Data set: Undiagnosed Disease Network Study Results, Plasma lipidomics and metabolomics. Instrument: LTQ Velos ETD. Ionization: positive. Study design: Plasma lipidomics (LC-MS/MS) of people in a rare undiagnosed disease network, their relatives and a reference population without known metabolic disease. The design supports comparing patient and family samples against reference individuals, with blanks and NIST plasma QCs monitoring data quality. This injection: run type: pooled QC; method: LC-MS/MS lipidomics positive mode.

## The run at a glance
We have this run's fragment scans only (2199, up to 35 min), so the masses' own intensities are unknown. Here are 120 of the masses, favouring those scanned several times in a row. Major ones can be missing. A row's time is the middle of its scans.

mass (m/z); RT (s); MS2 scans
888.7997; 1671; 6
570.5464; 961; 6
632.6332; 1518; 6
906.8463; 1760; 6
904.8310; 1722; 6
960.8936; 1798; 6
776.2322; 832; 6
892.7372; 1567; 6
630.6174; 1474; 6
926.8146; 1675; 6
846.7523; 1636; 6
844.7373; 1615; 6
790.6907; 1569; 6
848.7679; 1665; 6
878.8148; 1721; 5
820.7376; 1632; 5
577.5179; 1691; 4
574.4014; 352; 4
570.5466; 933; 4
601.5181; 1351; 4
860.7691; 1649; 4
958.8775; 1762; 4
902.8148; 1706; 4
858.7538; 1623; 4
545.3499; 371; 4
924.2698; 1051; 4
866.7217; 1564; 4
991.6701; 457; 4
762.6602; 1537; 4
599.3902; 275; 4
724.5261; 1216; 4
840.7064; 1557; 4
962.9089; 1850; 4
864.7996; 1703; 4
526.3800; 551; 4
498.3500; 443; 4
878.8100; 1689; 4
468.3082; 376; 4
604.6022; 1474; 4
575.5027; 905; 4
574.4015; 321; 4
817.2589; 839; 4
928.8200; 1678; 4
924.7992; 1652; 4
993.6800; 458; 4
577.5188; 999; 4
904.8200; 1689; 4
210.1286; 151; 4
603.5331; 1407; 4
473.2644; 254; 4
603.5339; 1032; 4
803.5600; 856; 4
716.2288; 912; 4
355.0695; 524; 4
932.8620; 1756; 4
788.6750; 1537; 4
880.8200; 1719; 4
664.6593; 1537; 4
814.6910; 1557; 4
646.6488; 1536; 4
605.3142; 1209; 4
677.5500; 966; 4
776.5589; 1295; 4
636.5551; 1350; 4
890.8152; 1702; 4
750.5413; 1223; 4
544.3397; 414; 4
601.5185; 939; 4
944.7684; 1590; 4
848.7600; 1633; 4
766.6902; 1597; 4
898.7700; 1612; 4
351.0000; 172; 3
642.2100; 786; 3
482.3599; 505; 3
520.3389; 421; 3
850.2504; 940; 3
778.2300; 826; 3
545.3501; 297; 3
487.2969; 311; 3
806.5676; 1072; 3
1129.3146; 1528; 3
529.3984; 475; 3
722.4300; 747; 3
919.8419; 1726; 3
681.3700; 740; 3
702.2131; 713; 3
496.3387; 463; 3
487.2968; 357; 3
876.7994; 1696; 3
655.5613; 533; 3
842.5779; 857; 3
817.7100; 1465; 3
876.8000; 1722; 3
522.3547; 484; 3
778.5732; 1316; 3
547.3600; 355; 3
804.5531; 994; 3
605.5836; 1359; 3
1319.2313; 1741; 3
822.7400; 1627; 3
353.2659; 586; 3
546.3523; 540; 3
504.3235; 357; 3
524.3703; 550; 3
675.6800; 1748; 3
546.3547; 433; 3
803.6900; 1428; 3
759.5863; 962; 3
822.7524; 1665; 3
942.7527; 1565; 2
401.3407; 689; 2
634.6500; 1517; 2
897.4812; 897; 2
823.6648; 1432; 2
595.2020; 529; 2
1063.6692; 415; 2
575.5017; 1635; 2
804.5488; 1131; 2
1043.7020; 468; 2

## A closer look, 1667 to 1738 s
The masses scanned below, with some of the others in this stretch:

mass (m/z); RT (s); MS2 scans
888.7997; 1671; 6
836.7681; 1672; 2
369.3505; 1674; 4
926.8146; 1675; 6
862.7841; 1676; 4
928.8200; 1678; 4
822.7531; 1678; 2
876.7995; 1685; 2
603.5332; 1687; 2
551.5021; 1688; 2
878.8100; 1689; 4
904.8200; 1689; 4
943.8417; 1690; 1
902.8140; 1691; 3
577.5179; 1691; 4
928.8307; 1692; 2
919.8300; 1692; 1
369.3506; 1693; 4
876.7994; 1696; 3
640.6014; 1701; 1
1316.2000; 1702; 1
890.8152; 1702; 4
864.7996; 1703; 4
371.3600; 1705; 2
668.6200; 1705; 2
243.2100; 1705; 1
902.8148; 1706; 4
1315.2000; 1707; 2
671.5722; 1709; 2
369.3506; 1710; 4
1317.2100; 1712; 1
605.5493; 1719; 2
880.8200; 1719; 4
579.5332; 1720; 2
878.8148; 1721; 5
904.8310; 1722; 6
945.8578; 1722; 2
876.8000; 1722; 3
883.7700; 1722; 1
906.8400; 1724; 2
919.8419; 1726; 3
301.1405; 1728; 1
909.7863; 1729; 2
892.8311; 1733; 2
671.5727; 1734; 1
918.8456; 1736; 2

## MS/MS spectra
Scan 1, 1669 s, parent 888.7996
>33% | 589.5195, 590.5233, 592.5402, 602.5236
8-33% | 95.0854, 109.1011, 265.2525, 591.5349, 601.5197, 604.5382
Lipid: TG 53:3 (C56H102O6, [M+NH4]+).
Annotated peaks: 601.5197 = C39H69O4+; 591.5349 = C38H71O4+; 589.5195 = C38H69O4+; 265.2525 = C18H33O+; 109.1011 = C8H13+; 95.0854 = C7H11+

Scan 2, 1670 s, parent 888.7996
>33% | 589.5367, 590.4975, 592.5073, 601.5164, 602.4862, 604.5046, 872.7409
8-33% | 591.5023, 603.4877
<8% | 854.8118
The ion is C56H106NO6+.

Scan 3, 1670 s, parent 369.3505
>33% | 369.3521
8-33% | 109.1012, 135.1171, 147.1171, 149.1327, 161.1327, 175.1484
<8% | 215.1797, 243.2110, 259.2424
The ion is C27H45+. Confidence 1.00. Likely class: Steroids and steroid derivatives.
Annotated peaks: 369.3521 = precursor; 259.2424 = C19H31+; 243.2110 = C18H27+; 215.1797 = C16H23+; 175.1484 = C13H19+; 161.1327 = C12H17+; 149.1327 = C11H17+; 147.1171 = C11H15+; 135.1171 = C10H15+; 109.1012 = C8H13+

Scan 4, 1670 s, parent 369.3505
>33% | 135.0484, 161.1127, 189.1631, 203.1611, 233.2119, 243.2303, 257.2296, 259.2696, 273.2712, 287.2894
Best ion formula, uncertain: C27H45+. This scan alone may not settle the call. Some main peaks are unassigned, so the spectrum may be mixed.

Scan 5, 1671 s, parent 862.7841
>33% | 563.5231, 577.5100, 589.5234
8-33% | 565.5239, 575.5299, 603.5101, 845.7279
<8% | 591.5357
The ion is C54H104NO6+. This scan alone may not settle the call.

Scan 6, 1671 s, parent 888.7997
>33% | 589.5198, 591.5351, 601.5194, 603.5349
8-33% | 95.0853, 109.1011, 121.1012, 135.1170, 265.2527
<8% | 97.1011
Lipid: TG 53:3 (C56H102O6, [M+NH4]+).
Annotated peaks: 603.5349 = C39H71O4+; 601.5194 = C39H69O4+; 591.5351 = C38H71O4+; 589.5198 = C38H69O4+; 265.2527 = C18H33O+; 135.1170 = C10H15+; 121.1012 = C9H13+; 109.1011 = C8H13+; 97.1011 = C7H13+; 95.0853 = C7H11+

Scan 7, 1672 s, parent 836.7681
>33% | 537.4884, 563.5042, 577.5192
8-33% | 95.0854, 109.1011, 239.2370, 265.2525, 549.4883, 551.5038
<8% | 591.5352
Level 3: TG 49:1 | C52H98O6 | [M+NH4]+.
Annotated peaks: 591.5352 = C38H71O4+; 577.5192 = C37H69O4+; 563.5042 = C36H67O4+; 551.5038 = C35H67O4+; 549.4883 = C35H65O4+; 537.4884 = C34H65O4+; 265.2525 = C18H33O+; 239.2370 = C16H31O+; 109.1011 = C8H13+; 95.0854 = C7H11+

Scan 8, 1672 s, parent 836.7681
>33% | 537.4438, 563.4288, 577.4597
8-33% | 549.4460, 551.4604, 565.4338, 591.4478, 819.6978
Best ion formula, uncertain: C52H102NO6+. This scan alone may not settle the call. Some main peaks are unassigned, so the spectrum may be mixed.

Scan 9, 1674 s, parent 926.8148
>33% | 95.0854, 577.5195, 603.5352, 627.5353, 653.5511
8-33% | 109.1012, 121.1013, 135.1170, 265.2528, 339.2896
triacylglycerol; TG 56:5; C59H104O6; [M+NH4]+.
Annotated peaks: 653.5511 = C43H73O4+; 627.5353 = C41H71O4+; 603.5352 = C39H71O4+; 577.5195 = C37H69O4+; 339.2896 = C21H39O3+; 265.2528 = C18H33O+; 135.1170 = C10H15+; 121.1013 = C9H13+; 109.1012 = C8H13+; 95.0854 = C7H11+

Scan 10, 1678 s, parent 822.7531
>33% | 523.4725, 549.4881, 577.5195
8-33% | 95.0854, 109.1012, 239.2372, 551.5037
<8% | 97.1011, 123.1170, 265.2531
[M+NH4]+ of TG 48:1, C51H96O6 (rule-based lipid annotation). Only the total of carbons and double bonds is known.
Annotated peaks: 577.5195 = C37H69O4+; 551.5037 = C35H67O4+; 549.4881 = C35H65O4+; 523.4725 = C33H63O4+; 265.2531 = C18H33O+; 239.2372 = C16H31O+; 123.1170 = C9H15+; 109.1012 = C8H13+; 97.1011 = C7H13+; 95.0854 = C7H11+

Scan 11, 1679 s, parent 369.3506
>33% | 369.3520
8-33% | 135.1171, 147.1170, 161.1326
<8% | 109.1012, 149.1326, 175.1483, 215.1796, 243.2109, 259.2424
The ion is C27H45+. Confidence 1.00. Likely class: Steroids and steroid derivatives.
Annotated peaks: 369.3520 = precursor; 259.2424 = C19H31+; 243.2109 = C18H27+; 215.1796 = C16H23+; 175.1483 = C13H19+; 161.1326 = C12H17+; 149.1326 = C11H17+; 147.1170 = C11H15+; 135.1171 = C10H15+; 109.1012 = C8H13+

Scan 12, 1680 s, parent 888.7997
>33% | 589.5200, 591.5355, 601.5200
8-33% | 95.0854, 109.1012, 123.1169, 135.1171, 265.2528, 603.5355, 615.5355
triacylglycerol; TG 53:3; C56H102O6; [M+NH4]+.
Annotated peaks: 615.5355 = C40H71O4+; 603.5355 = C39H71O4+; 601.5200 = C39H69O4+; 591.5355 = C38H71O4+; 589.5200 = C38H69O4+; 265.2528 = C18H33O+; 135.1171 = C10H15+; 123.1169 = C9H15+; 109.1012 = C8H13+; 95.0854 = C7H11+

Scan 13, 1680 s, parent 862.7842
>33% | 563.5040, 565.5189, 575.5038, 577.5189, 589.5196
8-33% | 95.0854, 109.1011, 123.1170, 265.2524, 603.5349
[M+NH4]+ of TG 51:2, C54H100O6 (rule-based lipid annotation).
Annotated peaks: 603.5349 = C39H71O4+; 589.5196 = C38H69O4+; 577.5189 = C37H69O4+; 575.5038 = C37H67O4+; 565.5189 = C36H69O4+; 563.5040 = C36H67O4+; 265.2524 = C18H33O+; 123.1170 = C9H15+; 109.1011 = C8H13+; 95.0854 = C7H11+

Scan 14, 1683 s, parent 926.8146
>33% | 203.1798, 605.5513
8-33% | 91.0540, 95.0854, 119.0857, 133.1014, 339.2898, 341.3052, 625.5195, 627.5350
triacylglycerol; TG 56:5; C59H104O6; [M+NH4]+. Only the total of carbons and double bonds is known.
Annotated peaks: 627.5350 = C41H71O4+; 625.5195 = C41H69O4+; 605.5513 = C39H73O4+; 341.3052 = C21H41O3+; 339.2898 = C21H39O3+; 203.1798 = C15H23+; 133.1014 = C10H13+; 119.0857 = C9H11+; 95.0854 = C7H11+; 91.0540 = C7H7+

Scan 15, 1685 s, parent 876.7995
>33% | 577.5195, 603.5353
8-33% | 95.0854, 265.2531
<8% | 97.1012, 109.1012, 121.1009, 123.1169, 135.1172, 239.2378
[M+NH4]+ of TG 52:2, C55H102O6 (rule-based lipid annotation).
Annotated peaks: 603.5353 = C39H71O4+; 577.5195 = C37H69O4+; 265.2531 = C18H33O+; 239.2378 = C16H31O+; 135.1172 = C10H15+; 123.1169 = C9H15+; 121.1009 = C9H13+; 109.1012 = C8H13+; 97.1012 = C7H13+; 95.0854 = C7H11+

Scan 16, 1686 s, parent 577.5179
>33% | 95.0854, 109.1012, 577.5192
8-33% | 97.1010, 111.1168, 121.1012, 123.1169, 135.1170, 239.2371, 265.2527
The ion is C37H69O4+. Confidence 1.00. Likely class: Glycerolipids.
Annotated peaks: 577.5192 = precursor; 265.2527 = C18H33O+; 239.2371 = C16H31O+; 135.1170 = C10H15+; 123.1169 = C9H15+; 121.1012 = C9H13+; 111.1168 = C8H15+; 109.1012 = C8H13+; 97.1010 = C7H13+; 95.0854 = C7H11+

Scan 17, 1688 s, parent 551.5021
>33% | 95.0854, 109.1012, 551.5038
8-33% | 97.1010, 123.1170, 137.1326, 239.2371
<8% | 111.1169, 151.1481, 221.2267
The ion is C35H67O4+. Confidence 1.00.
Annotated peaks: 551.5038 = precursor; 239.2371 = C16H31O+; 221.2267 = C16H29+; 151.1481 = C11H19+; 137.1326 = C10H17+; 123.1170 = C9H15+; 111.1169 = C8H15+; 109.1012 = C8H13+; 97.1010 = C7H13+; 95.0854 = C7H11+

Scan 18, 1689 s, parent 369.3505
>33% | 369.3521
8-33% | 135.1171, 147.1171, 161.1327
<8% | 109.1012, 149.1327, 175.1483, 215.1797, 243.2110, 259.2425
The ion is C27H45+. Confidence 1.00. Likely class: Steroids and steroid derivatives.
Annotated peaks: 369.3521 = precursor; 259.2425 = C19H31+; 243.2110 = C18H27+; 215.1797 = C16H23+; 175.1483 = C13H19+; 161.1327 = C12H17+; 149.1327 = C11H17+; 147.1171 = C11H15+; 135.1171 = C10H15+; 109.1012 = C8H13+

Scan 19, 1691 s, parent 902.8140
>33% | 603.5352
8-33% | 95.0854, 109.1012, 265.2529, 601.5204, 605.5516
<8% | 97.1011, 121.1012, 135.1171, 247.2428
triacylglycerol; TG 54:3; C57H104O6; [M+NH4]+.
Annotated peaks: 605.5516 = C39H73O4+; 603.5352 = C39H71O4+; 601.5204 = C39H69O4+; 265.2529 = C18H33O+; 247.2428 = C18H31+; 135.1171 = C10H15+; 121.1012 = C9H13+; 109.1012 = C8H13+; 97.1011 = C7H13+; 95.0854 = C7H11+

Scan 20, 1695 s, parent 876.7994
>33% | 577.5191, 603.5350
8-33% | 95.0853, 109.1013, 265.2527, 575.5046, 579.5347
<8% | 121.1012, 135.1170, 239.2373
triacylglycerol; TG 52:2; C55H102O6; [M+NH4]+. Sum composition; the individual chains are not resolved.
Annotated peaks: 603.5350 = C39H71O4+; 579.5347 = C37H71O4+; 577.5191 = C37H69O4+; 575.5046 = C37H67O4+; 265.2527 = C18H33O+; 239.2373 = C16H31O+; 135.1170 = C10H15+; 121.1012 = C9H13+; 109.1013 = C8H13+; 95.0853 = C7H11+

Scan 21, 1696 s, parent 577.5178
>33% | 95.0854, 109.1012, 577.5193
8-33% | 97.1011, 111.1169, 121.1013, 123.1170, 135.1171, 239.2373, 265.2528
The ion is C37H69O4+. Confidence 1.00. Likely class: Glycerolipids.
Annotated peaks: 577.5193 = precursor; 265.2528 = C18H33O+; 239.2373 = C16H31O+; 135.1171 = C10H15+; 123.1170 = C9H15+; 121.1013 = C9H13+; 111.1169 = C8H15+; 109.1012 = C8H13+; 97.1011 = C7H13+; 95.0854 = C7H11+

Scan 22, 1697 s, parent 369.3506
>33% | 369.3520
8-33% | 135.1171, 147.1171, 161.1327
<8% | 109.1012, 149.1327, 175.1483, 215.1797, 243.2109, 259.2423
The ion is C27H45+. Confidence 1.00. Likely class: Steroids and steroid derivatives.
Annotated peaks: 369.3520 = precursor; 259.2423 = C19H31+; 243.2109 = C18H27+; 215.1797 = C16H23+; 175.1483 = C13H19+; 161.1327 = C12H17+; 149.1327 = C11H17+; 147.1171 = C11H15+; 135.1171 = C10H15+; 109.1012 = C8H13+

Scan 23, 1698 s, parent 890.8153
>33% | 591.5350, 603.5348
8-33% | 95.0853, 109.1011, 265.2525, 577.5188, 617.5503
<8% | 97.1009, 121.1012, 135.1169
Lipid: TG 53:2 (C56H104O6, [M+NH4]+). Sum composition; the individual chains are not resolved.
Annotated peaks: 617.5503 = C40H73O4+; 603.5348 = C39H71O4+; 591.5350 = C38H71O4+; 577.5188 = C37H69O4+; 265.2525 = C18H33O+; 135.1169 = C10H15+; 121.1012 = C9H13+; 109.1011 = C8H13+; 97.1009 = C7H13+; 95.0853 = C7H11+

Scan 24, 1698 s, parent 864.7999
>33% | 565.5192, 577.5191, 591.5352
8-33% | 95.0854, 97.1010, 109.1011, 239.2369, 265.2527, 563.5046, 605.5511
Lipid: TG 51:1 (C54H102O6, [M+NH4]+).
Annotated peaks: 605.5511 = C39H73O4+; 591.5352 = C38H71O4+; 577.5191 = C37H69O4+; 565.5192 = C36H69O4+; 563.5046 = C36H67O4+; 265.2527 = C18H33O+; 239.2369 = C16H31O+; 109.1011 = C8H13+; 97.1010 = C7H13+; 95.0854 = C7H11+

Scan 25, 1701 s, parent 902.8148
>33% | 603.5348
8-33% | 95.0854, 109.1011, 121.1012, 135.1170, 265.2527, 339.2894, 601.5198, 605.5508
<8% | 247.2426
Lipid: TG 54:3 (C57H104O6, [M+NH4]+). Only the total of carbons and double bonds is known.
Annotated peaks: 605.5508 = C39H73O4+; 603.5348 = C39H71O4+; 601.5198 = C39H69O4+; 339.2894 = C21H39O3+; 265.2527 = C18H33O+; 247.2426 = C18H31+; 135.1170 = C10H15+; 121.1012 = C9H13+; 109.1011 = C8H13+; 95.0854 = C7H11+

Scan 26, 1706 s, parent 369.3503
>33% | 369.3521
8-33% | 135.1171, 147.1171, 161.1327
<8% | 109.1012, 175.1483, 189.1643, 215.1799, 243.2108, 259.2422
The ion is C27H45+. Confidence 1.00. Likely class: Steroids and steroid derivatives.
Annotated peaks: 369.3521 = precursor; 259.2422 = C19H31+; 243.2108 = C18H27+; 215.1799 = C16H23+; 189.1643 = C14H21+; 175.1483 = C13H19+; 161.1327 = C12H17+; 147.1171 = C11H15+; 135.1171 = C10H15+; 109.1012 = C8H13+

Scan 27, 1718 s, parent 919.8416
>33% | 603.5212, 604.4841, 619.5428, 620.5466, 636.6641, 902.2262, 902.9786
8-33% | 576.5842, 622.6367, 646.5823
The ion is C57H111N2O6+. Another ion of the same compound would help confirm this. Confidence 0.91.
Annotated peaks: 636.6641 = C42H86NO2+; 620.5466 = C38H72N2O4+•; 619.5428 = C38H71N2O4+; 603.5212 = C38H69NO4+•

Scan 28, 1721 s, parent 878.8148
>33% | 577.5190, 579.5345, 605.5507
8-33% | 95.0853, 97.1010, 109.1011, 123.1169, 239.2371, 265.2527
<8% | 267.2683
Level 3: TG 52:1 | C55H104O6 | [M+NH4]+.
Annotated peaks: 605.5507 = C39H73O4+; 579.5345 = C37H71O4+; 577.5190 = C37H69O4+; 267.2683 = C18H35O+; 265.2527 = C18H33O+; 239.2371 = C16H31O+; 123.1169 = C9H15+; 109.1011 = C8H13+; 97.1010 = C7H13+; 95.0853 = C7H11+

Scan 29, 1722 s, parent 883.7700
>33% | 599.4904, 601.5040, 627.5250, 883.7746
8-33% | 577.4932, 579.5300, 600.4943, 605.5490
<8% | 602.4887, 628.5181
Elutes with scan 28, and together they fit one molecule, C55H104O6, as [M+NH4]+ there and [M+Na]+ here. That would make the ion C55H104NaO6+.

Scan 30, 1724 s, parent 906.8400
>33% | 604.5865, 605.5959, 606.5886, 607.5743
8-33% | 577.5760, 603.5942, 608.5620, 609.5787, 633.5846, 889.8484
Best ion formula, uncertain: C57H110NO6+. What was isolated is the M+2 isotope of that ion.

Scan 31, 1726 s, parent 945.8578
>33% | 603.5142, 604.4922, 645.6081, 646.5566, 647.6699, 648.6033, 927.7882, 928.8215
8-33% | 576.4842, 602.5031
Best ion formula, uncertain: C59H113N2O6+. Another ion of the same compound would help confirm this. Confidence 0.77.
Annotated peaks: 647.6699 = C44H87O2+; 646.5566 = C41H74O5+•; 645.6081 = C42H79NO3+•; 604.4922 = C37H66NO5+; 602.5031 = C37H66N2O4+•; 576.4842 = C35H64N2O4+•

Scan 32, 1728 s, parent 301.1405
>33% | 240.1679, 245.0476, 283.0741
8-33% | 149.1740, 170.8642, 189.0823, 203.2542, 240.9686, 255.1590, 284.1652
Best ion formula, uncertain: C16H22NaO4+. This scan alone may not settle the call. Some main peaks are unassigned, so the spectrum may be mixed.

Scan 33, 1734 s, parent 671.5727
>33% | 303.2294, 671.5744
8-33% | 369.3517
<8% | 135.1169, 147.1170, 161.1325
A weak lead: CE 18:2, C45H76O2, [M+Na]+. Confidence 0.58.
Annotated peaks: 671.5744 = precursor; 369.3517 = C27H45+; 303.2294 = C18H32NaO2+; 161.1325 = C12H17+; 147.1170 = C11H15+; 135.1169 = C10H15+

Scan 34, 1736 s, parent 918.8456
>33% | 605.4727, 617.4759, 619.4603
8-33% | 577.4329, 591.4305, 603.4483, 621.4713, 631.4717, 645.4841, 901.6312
Best ion formula, uncertain: C58H112NO6+. This scan alone may not settle the call. Some main peaks are unassigned, so the spectrum may be mixed.

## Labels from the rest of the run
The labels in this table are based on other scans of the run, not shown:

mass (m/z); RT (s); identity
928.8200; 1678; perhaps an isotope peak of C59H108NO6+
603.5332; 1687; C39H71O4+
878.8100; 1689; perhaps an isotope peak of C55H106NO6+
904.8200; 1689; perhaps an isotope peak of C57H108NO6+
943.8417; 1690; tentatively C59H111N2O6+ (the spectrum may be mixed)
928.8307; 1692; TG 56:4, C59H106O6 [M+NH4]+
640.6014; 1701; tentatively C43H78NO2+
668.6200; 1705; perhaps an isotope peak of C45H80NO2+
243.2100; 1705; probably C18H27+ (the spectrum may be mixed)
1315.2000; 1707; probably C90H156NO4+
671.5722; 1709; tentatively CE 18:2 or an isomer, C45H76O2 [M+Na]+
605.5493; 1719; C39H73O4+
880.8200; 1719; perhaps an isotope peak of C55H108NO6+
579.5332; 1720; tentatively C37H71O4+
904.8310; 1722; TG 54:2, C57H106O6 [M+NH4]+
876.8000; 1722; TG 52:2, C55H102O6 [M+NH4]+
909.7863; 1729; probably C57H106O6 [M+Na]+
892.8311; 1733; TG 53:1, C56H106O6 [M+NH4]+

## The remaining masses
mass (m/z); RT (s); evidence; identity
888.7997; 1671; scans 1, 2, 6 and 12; TG 53:3, C56H102O6 [M+NH4]+
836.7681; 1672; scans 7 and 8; TG 49:1, C52H98O6 [M+NH4]+
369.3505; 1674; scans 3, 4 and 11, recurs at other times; C27H45+ (perhaps background, or a peak's tail)
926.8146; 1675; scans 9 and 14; TG 56:5, C59H104O6 [M+NH4]+
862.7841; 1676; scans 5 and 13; TG 51:2, C54H100O6 [M+NH4]+
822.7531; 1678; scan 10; TG 48:1, C51H96O6 [M+NH4]+
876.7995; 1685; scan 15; TG 52:2, C55H102O6 [M+NH4]+
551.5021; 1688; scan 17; C35H67O4+
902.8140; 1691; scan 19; TG 54:3, C57H104O6 [M+NH4]+
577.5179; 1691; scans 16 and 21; C37H69O4+
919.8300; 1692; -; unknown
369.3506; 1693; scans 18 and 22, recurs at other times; C27H45+ (perhaps background, or a peak's tail)
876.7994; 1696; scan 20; TG 52:2, C55H102O6 [M+NH4]+
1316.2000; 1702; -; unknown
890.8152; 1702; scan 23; TG 53:2, C56H104O6 [M+NH4]+
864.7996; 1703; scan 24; TG 51:1, C54H102O6 [M+NH4]+
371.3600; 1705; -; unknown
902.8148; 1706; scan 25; TG 54:3, C57H104O6 [M+NH4]+
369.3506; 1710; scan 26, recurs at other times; C27H45+ (perhaps background, or a peak's tail)
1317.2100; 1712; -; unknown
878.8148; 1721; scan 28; TG 52:1, C55H104O6 [M+NH4]+
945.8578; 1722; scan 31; tentatively C59H113N2O6+
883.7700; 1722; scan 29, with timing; probably [M+Na]+ of the molecule that gives 878.8148 (TG 52:1)
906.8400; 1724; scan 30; perhaps an isotope peak of C57H110NO6+
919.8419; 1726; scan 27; probably C57H111N2O6+
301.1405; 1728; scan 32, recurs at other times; tentatively C16H22NaO4+ (the spectrum may be mixed) (perhaps background, or a peak's tail)
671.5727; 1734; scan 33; tentatively CE 18:2, C45H76O2 [M+Na]+
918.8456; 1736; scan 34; tentatively C58H112NO6+ (the spectrum may be mixed)

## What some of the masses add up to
- At 1721 s, 2 masses probably come from one molecule, TG 52:1 (C55H104O6): 878.8148 [M+NH4]+ and 883.7700 [M+Na]+.